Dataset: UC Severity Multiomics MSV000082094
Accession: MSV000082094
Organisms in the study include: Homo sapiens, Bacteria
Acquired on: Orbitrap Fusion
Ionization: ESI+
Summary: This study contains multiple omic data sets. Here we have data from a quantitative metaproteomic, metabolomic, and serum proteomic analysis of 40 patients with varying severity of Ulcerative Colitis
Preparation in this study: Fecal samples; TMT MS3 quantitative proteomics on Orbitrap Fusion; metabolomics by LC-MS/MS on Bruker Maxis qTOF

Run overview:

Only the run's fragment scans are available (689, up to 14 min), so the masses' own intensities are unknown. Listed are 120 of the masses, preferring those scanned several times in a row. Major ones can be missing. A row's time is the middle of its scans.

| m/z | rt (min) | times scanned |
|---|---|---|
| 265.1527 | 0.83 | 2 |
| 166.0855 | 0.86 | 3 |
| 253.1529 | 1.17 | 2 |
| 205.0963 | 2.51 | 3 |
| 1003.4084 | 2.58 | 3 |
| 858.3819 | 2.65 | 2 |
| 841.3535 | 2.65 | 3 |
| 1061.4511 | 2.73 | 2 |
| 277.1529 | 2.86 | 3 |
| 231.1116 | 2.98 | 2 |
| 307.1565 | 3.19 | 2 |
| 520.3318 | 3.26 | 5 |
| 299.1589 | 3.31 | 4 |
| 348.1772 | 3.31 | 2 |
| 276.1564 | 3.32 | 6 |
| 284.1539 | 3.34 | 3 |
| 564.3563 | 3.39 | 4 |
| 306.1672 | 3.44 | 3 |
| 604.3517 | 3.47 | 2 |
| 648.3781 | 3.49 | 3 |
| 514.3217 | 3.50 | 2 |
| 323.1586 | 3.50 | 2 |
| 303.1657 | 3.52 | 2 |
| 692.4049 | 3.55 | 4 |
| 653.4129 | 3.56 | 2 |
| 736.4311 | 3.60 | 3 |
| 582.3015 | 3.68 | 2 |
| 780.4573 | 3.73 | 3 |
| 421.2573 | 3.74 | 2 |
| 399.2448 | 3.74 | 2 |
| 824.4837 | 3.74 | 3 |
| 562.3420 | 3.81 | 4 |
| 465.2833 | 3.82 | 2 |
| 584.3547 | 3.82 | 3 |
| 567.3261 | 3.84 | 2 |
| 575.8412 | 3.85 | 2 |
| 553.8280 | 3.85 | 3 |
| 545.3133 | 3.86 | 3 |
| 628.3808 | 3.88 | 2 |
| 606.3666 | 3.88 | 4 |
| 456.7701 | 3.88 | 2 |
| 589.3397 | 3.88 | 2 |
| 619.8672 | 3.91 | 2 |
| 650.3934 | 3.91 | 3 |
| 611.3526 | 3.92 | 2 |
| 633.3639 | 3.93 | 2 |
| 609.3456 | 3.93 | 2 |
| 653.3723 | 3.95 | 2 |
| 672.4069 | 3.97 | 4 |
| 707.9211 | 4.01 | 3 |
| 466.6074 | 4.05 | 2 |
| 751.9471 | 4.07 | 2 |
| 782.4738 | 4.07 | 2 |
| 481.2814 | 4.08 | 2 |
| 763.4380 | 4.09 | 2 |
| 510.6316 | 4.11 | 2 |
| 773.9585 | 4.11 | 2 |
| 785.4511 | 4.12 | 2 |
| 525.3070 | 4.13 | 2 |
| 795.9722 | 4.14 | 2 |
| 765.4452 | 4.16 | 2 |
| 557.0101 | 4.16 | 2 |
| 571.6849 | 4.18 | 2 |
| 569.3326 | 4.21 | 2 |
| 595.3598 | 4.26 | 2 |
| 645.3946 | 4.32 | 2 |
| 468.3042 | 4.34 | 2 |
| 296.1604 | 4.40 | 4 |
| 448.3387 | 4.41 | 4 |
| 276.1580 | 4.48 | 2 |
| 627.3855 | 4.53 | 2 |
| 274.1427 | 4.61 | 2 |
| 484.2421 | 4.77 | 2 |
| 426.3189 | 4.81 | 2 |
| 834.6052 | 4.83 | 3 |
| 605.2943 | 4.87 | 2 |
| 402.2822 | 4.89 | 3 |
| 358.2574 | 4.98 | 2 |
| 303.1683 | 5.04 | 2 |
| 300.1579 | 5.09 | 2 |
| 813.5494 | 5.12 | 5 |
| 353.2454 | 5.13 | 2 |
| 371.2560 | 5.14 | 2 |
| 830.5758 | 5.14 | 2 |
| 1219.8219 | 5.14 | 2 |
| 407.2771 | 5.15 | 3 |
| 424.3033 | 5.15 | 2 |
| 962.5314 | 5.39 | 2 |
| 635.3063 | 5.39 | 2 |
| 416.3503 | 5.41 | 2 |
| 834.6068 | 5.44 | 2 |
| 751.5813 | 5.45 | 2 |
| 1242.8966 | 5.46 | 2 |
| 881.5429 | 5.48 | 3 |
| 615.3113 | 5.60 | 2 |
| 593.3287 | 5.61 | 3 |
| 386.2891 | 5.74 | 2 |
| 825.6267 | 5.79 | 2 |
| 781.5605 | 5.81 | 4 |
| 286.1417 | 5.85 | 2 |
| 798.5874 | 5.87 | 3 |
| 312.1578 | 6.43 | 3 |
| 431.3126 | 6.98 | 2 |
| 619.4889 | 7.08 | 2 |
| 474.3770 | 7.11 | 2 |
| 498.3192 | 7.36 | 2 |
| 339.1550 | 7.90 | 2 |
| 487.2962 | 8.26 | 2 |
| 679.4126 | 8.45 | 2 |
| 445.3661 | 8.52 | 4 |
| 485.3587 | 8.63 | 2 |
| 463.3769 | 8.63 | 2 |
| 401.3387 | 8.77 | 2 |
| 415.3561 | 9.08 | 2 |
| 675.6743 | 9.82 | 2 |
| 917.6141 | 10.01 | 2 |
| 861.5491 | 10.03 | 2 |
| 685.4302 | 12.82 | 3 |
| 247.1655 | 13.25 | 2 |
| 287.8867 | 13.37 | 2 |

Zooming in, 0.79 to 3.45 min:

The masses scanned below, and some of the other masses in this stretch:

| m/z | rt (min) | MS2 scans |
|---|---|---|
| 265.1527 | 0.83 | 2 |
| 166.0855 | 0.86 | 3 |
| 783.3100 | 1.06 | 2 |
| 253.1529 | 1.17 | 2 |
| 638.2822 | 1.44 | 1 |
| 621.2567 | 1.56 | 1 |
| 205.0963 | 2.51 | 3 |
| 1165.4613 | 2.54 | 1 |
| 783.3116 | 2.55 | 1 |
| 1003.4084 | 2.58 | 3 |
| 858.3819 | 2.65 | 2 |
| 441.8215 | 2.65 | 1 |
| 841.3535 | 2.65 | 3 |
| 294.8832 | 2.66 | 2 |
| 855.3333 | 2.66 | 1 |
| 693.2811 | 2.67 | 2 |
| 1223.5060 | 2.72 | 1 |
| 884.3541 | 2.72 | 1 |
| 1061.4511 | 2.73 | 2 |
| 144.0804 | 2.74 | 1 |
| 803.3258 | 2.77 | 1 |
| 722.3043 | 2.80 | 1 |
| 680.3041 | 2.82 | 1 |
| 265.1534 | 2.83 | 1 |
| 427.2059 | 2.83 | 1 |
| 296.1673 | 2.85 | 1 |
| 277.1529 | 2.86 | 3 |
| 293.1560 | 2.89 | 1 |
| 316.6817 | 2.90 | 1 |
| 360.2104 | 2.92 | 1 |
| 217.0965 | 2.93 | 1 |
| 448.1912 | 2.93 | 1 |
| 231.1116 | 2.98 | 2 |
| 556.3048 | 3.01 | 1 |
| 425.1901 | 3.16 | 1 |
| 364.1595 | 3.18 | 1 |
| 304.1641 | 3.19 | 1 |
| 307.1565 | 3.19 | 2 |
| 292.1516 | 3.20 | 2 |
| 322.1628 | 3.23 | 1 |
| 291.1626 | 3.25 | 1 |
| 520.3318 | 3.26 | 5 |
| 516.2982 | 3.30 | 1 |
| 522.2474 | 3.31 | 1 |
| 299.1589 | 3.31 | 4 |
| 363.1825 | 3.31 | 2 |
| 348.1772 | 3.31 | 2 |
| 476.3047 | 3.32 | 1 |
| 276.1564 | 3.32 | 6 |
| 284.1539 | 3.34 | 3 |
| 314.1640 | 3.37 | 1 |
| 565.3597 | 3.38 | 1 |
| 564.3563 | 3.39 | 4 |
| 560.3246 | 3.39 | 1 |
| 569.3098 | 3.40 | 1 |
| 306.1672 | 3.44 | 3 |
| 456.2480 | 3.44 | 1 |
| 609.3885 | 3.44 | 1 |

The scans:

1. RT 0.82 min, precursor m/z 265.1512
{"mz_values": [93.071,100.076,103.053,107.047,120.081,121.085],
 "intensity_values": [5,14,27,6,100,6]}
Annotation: [M+H]+ of C14H20N2O3; a weak lead is Phenylalanylvaline, CC(C)C(NC(=O)C(N)Cc1ccccc1)C(=O)O or something close to it. (p = 0.61).
Annotated peaks:
- 120.081: C8H10N+
- 107.047: C7H7O+
- 103.053: C8H7+
- 100.076: C5H10NO+
- 93.071: C7H9+

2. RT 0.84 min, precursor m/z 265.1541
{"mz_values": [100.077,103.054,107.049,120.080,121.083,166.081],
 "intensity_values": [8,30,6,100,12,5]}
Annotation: [M+H]+ of C14H20N2O3; a weak lead is Phenylalanylvaline, CC(C)C(NC(=O)C(N)Cc1ccccc1)C(=O)O or something close to it. (p = 0.61). Likely class: Carboxylic acids and derivatives.
Annotated peaks:
- 120.080: C8H10N+
- 107.049: C7H7O+
- 103.054: C8H7+

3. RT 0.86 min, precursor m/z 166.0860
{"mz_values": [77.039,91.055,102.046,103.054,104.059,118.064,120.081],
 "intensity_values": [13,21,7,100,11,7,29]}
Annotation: Formula C9H11NO2, ion [M+H]+. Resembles Phenylalanine (NC(Cc1ccccc1)C(=O)O) but not peak for peak; possibly an isomer.
Annotated peaks:
- 120.081: C8H10N+
- 118.064: C8H8N+
- 103.054: C8H7+
- 91.055: C7H7+
- 77.039: C6H5+

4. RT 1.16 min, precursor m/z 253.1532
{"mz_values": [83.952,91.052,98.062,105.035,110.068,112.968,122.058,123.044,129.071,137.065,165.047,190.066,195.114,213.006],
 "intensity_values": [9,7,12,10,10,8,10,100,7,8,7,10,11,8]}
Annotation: Tentative composition C13H21N2O3+. (p = 0.52).
Annotated peaks:
- 195.114: C10H15N2O2+
- 123.044: C7H7O2+

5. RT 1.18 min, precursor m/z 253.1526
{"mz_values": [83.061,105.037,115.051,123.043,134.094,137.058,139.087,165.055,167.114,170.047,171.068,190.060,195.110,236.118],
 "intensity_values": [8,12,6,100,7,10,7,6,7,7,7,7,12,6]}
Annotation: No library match. Tentative formulas, best first: C13H21N2O3+, score 0.43. Small ions: 83.061 C4H7N2+.

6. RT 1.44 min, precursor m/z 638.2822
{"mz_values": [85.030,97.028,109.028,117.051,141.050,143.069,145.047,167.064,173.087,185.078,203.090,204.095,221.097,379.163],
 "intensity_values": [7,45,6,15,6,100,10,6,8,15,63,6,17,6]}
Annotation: Ion C24H48NO18+, likely [M+NH4]+ of C24H44O18; structure open. (p = 0.84). Likely class: Organooxygen compounds.
Annotated peaks:
- 221.097: C16H13O+
- 203.090: C9H15O5+
- 143.069: C7H11O3+
- 109.028: C6H5O2+
- 97.028: C5H5O2+

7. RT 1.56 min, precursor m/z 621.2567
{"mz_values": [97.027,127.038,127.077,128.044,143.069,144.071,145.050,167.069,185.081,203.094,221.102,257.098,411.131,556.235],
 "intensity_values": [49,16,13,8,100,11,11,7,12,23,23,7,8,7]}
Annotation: Ion C24H45O18+, likely [M+H]+ of C24H44O18; structure open. (p = 0.77).
Annotated peaks:
- 411.131: C12H27O15+
- 221.102: C9H17O6+
- 185.081: C9H13O4+
- 167.069: C9H11O3+
- 145.050: C6H9O4+
- 143.069: C7H11O3+
- 127.038: C6H7O3+
- 97.027: C5H5O2+

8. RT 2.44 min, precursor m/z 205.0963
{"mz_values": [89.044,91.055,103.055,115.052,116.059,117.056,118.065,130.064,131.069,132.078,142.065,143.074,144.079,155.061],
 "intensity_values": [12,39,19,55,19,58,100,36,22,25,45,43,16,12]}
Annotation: Ion C11H13N2O2+, likely [M+H]+ of C11H12N2O2; structure open. (p = 0.84).
Ranked candidates for C11H12N2O2 [M+H]+:
- Tryptophan, NC(Cc1c[nH]c2ccccc12)C(=O)O (15%)
- something else (85%)
Annotated peaks:
- 155.061: C10H7N2+
- 142.065: C10H8N+
- 130.064: C9H8N+
- 118.065: C8H8N+
- 103.055: C8H7+
- 91.055: C7H7+

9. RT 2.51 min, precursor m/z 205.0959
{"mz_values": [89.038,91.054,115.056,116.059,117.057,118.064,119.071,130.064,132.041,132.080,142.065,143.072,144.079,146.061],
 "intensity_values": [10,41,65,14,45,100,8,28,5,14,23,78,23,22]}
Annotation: [M+H]+ of Tryptophan (C11H12N2O2); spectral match. NC(Cc1c[nH]c2ccccc12)C(=O)O.
Annotated peaks:
- 144.079: C10H10N+
- 142.065: C10H8N+
- 132.080: C9H10N+ (piece *Cc1c[nH]c2ccccc12)
- 130.064: C9H8N+ indolylmethyl (quinolinium)
- 118.064: C8H8N+ (piece *c1c[nH]c2ccccc12)
- 91.054: C7H7+
- 89.038: C7H5+

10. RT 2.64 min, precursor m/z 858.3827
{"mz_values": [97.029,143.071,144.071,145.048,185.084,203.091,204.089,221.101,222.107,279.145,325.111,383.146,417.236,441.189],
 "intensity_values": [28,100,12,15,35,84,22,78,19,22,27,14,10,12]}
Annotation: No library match. No formula scored well. Small ions: 97.029 C5H5O2+.

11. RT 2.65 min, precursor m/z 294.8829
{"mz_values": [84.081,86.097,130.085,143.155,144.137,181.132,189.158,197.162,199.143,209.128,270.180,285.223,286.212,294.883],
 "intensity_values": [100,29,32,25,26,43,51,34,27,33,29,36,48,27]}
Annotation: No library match. No formula scored well. Small ions: 86.097 C5H12N+, 84.081 C5H10N+. Possible markers: 86.097 (leucine or isoleucine immonium), 84.081 (lysine or pipecolate immonium).

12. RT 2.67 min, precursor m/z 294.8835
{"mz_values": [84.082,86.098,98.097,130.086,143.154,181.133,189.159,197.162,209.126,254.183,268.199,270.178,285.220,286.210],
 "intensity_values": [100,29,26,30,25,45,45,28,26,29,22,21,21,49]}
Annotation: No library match. No formula scored well. Small ions: 84.082 C5H10N+. Possible markers: 84.082 (lysine or pipecolate immonium).

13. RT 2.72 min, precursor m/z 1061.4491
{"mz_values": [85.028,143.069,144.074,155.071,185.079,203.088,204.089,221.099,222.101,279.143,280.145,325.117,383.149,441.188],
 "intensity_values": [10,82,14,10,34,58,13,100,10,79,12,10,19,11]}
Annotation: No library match. No formula scored well. Small ions: 85.028 C4H5O2+.

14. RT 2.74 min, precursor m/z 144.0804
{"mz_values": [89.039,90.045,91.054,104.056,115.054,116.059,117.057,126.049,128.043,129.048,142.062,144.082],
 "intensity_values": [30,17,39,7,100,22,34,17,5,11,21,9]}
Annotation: The ion is C10H10N+. (p = 0.92).
Annotated peaks:
- 115.054: C9H7+
- 91.054: C7H7+
- 89.039: C7H5+

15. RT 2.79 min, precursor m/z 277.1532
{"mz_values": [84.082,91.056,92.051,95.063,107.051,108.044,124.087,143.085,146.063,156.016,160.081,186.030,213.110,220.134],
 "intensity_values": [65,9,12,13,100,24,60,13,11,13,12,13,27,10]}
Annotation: Tentative composition C15H21N2O3+. Some main peaks are unassigned, so the spectrum may be mixed.

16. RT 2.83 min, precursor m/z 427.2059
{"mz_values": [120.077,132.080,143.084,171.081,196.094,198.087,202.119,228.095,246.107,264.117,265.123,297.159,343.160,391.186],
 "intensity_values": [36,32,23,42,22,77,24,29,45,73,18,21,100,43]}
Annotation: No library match. No formula scored well. Losses from the precursor: 2 H2O to 391.186. Small ions: 132.080 C9H10N+.

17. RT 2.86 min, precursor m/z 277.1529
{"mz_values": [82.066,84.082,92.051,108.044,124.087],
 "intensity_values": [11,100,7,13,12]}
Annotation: Ion C15H21N2O3+, likely [M+H]+ of C15H20N2O3; structure open. (p = 0.77).
Annotated peaks:
- 108.044: C6H6NO+
- 92.051: C6H6N+
- 84.082: C5H10N+

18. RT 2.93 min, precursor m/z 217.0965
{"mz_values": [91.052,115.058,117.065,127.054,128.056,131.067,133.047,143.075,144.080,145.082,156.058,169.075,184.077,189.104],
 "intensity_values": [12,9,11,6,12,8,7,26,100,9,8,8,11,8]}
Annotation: Ion C12H13N2O2+, likely [M+H]+ of C12H12N2O2; structure open. (p = 0.92).
Ranked candidates for C12H12N2O2 [M+H]+:
- N-[2-(1H-indol-3-yl)ethyl]-2-oxoacetamide, O=CC(=O)NCCc1c[nH]c2ccccc12 (22%)
- something else (78%)
Annotated peaks:
- 169.075: C11H9N2+
- 144.080: C10H10N+
- 127.054: C10H7+
- 117.065: C4H9N2O2+

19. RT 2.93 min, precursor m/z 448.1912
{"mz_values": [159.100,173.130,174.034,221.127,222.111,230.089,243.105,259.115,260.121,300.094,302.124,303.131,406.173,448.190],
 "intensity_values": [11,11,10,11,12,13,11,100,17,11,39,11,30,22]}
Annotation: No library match. No formula scored well.

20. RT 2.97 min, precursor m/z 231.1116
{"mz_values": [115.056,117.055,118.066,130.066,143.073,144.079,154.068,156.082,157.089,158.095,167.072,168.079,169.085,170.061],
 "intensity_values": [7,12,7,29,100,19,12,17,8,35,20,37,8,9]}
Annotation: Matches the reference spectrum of Tetrahydroharman-3-carboxylic acid. Formula C13H14N2O2, ion [M+H]+, structure CC1NC(C(=O)O)Cc2c1[nH]c1ccccc21.
Annotated peaks:
- 168.079: C12H10N+
- 158.095: C11H12N+
- 130.066: C9H8N+ indolylmethyl (quinolinium)
- 118.066: C8H8N+

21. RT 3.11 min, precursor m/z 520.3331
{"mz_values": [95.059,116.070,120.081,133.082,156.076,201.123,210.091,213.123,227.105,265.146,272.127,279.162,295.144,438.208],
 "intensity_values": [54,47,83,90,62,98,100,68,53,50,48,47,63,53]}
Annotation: Tentative composition C22H50NO12+. This scan alone may not settle the call.

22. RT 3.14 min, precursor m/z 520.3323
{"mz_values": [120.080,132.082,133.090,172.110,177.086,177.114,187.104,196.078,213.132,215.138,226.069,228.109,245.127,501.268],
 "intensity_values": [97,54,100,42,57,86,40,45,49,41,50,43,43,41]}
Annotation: Tentative composition C22H50NO12+. This scan alone may not settle the call.

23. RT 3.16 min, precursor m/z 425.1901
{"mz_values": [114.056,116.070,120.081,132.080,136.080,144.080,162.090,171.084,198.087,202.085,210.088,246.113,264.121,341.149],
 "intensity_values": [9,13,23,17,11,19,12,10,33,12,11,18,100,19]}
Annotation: Ion C20H29N2O8+, likely [M+H]+ of C20H28N2O8; structure open. (p = 0.94).
Ranked candidates for C20H28N2O8 [M+H]+:
- O=C(CNC(Cc1ccccc1)C(=O)N1CCCC1C(=O)O)C(O)C(O)C(O)CO (in silico) (19%)
- O=C(O)C1CCCN1C(=O)C(Cc1ccccc1)NCC1(O)OC(CO)C(O)C1O (in silico) (4%)
- something else (77%)
Annotated peaks:
- 341.149: C19H21N2O4+
- 264.121: C14H18NO4+
- 246.113: C14H16NO3+
- 202.085: C12H12NO2+
- 162.090: C10H12NO+
- 144.080: C10H10N+
- 132.080: C9H10N+
- 120.081: C8H10N+
- 116.070: C5H10NO2+

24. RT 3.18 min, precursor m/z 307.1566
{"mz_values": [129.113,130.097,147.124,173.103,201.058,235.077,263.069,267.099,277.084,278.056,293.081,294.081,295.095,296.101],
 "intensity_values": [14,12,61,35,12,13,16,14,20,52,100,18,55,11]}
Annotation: Likely metal adduct ion. (p = 0.56)

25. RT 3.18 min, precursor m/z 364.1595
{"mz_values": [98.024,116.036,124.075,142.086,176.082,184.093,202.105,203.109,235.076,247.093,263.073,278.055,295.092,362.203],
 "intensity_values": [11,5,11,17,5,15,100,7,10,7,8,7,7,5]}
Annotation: Tentative composition C16H22N5O5+. Another ion of the same compound would help confirm this. (p = 0.60).
Annotated peaks:
- 184.093: C4H14N3O5+
- 176.082: C9H10N3O+
- 142.086: C7H12NO2+
- 124.075: C7H10NO+
- 98.024: C4H4NO2+

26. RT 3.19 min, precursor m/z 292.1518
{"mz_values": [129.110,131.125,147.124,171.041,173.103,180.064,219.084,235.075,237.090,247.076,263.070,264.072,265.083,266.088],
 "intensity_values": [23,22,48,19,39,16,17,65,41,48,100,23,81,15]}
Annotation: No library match. No formula scored well. Small ions: 147.124 C5H15N4O+.

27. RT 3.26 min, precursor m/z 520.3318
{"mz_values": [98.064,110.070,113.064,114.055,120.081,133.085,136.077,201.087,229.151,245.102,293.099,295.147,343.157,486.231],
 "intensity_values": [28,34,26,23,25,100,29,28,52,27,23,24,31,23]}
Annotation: The ion is C22H50NO12+. This scan alone may not settle the call. Some main peaks are unassigned, so the spectrum may be mixed.

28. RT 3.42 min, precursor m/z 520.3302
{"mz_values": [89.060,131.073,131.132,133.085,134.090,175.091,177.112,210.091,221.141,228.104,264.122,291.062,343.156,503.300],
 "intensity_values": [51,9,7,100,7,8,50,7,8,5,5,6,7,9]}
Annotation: [M+NH4]+ of C22H46O12, probably undecaethylene glycol, OCCOCCOCCOCCOCCOCCOCCOCCOCCOCCOCCO. (p = 0.90). Likely class: Organooxygen compounds.
Ranked candidates for C22H46O12 [M+NH4]+:
- undecaethylene glycol, OCCOCCOCCOCCOCCOCCOCCOCCOCCOCCOCCO (90%)
- something else (10%)
Annotated peaks:
- 503.300: C22H47O12+
- 264.122: C14H18NO4+
- 210.091: C14H12NO+
- 177.112: C8H17O4+ (piece *CCOCCOCCOCCO)
- 133.085: C6H13O3+ (piece *CCOCCOCCO)
- 89.060: C4H9O2+ (piece *CCOCCO)

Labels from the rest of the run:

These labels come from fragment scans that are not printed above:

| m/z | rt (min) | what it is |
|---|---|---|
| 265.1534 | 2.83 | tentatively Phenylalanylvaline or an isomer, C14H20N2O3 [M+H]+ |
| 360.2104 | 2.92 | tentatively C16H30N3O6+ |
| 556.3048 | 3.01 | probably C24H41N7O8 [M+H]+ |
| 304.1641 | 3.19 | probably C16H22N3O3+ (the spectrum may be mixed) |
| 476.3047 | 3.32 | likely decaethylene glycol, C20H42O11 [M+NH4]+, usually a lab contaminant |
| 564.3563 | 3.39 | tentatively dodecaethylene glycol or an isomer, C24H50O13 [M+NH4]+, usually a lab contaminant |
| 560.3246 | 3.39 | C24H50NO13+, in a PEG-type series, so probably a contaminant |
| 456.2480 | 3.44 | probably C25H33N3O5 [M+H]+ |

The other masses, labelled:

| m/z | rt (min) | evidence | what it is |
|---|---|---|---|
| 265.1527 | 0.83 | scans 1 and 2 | tentatively Phenylalanylvaline or an isomer, C14H20N2O3 [M+H]+ |
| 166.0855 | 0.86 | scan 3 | tentatively Phenylalanine or an isomer, C9H11NO2 [M+H]+ |
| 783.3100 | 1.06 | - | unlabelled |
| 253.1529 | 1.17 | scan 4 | tentatively C13H21N2O3+ |
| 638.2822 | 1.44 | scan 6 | probably C24H44O18 [M+NH4]+ |
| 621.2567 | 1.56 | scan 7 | probably C24H44O18 [M+H]+ |
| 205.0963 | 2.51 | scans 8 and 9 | putatively Tryptophan, C11H12N2O2 [M+H]+ |
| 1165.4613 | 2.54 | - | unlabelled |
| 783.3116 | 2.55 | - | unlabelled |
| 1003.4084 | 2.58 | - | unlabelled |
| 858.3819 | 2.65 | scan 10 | unlabelled |
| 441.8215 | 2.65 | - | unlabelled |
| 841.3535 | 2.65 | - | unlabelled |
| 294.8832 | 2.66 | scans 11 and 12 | unlabelled |
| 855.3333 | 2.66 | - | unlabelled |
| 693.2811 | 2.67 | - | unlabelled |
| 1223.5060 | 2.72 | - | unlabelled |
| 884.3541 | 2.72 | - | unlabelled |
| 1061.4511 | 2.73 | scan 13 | unlabelled |
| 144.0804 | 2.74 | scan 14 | C10H10N+ |
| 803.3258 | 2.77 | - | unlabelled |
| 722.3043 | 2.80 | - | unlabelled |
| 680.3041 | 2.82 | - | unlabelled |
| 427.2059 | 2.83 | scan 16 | unlabelled |
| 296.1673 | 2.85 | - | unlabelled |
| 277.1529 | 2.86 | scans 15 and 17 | probably C15H20N2O3 [M+H]+ |
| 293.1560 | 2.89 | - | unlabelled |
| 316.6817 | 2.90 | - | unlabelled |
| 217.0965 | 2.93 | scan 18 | probably C12H12N2O2 [M+H]+ |
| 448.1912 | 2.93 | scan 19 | unlabelled |
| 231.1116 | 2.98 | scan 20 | putatively Tetrahydroharman-3-carboxylic acid, C13H14N2O2 [M+H]+ |
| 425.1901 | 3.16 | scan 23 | probably C20H28N2O8 [M+H]+ |
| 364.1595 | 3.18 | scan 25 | tentatively C16H22N5O5+ |
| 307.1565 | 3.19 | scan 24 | probably a metal adduct ion |
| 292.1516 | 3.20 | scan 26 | unlabelled |
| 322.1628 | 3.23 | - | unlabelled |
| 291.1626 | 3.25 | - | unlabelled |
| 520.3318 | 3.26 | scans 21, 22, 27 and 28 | likely undecaethylene glycol, C22H46O12 [M+NH4]+, usually a lab contaminant |
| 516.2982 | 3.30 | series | likely an ethoxylated polymer, one of a series with steps of C2H4O |
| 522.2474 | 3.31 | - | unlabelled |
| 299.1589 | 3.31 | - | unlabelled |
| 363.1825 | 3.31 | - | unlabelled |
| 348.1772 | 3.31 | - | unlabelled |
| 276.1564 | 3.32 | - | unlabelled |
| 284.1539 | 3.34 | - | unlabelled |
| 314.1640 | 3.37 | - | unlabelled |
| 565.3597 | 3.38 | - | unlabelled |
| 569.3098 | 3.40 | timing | probably [M+Na]+ of the molecule that gives 564.3563 (tentatively dodecaethylene glycol or an isomer), usually a lab contaminant |
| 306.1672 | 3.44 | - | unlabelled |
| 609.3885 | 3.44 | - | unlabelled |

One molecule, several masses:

- At 3.39 min, 2 masses probably come from one molecule, tentatively dodecaethylene glycol or an isomer (C24H50O13), usually a lab contaminant: 564.3563 [M+NH4]+ and 569.3098 [M+Na]+.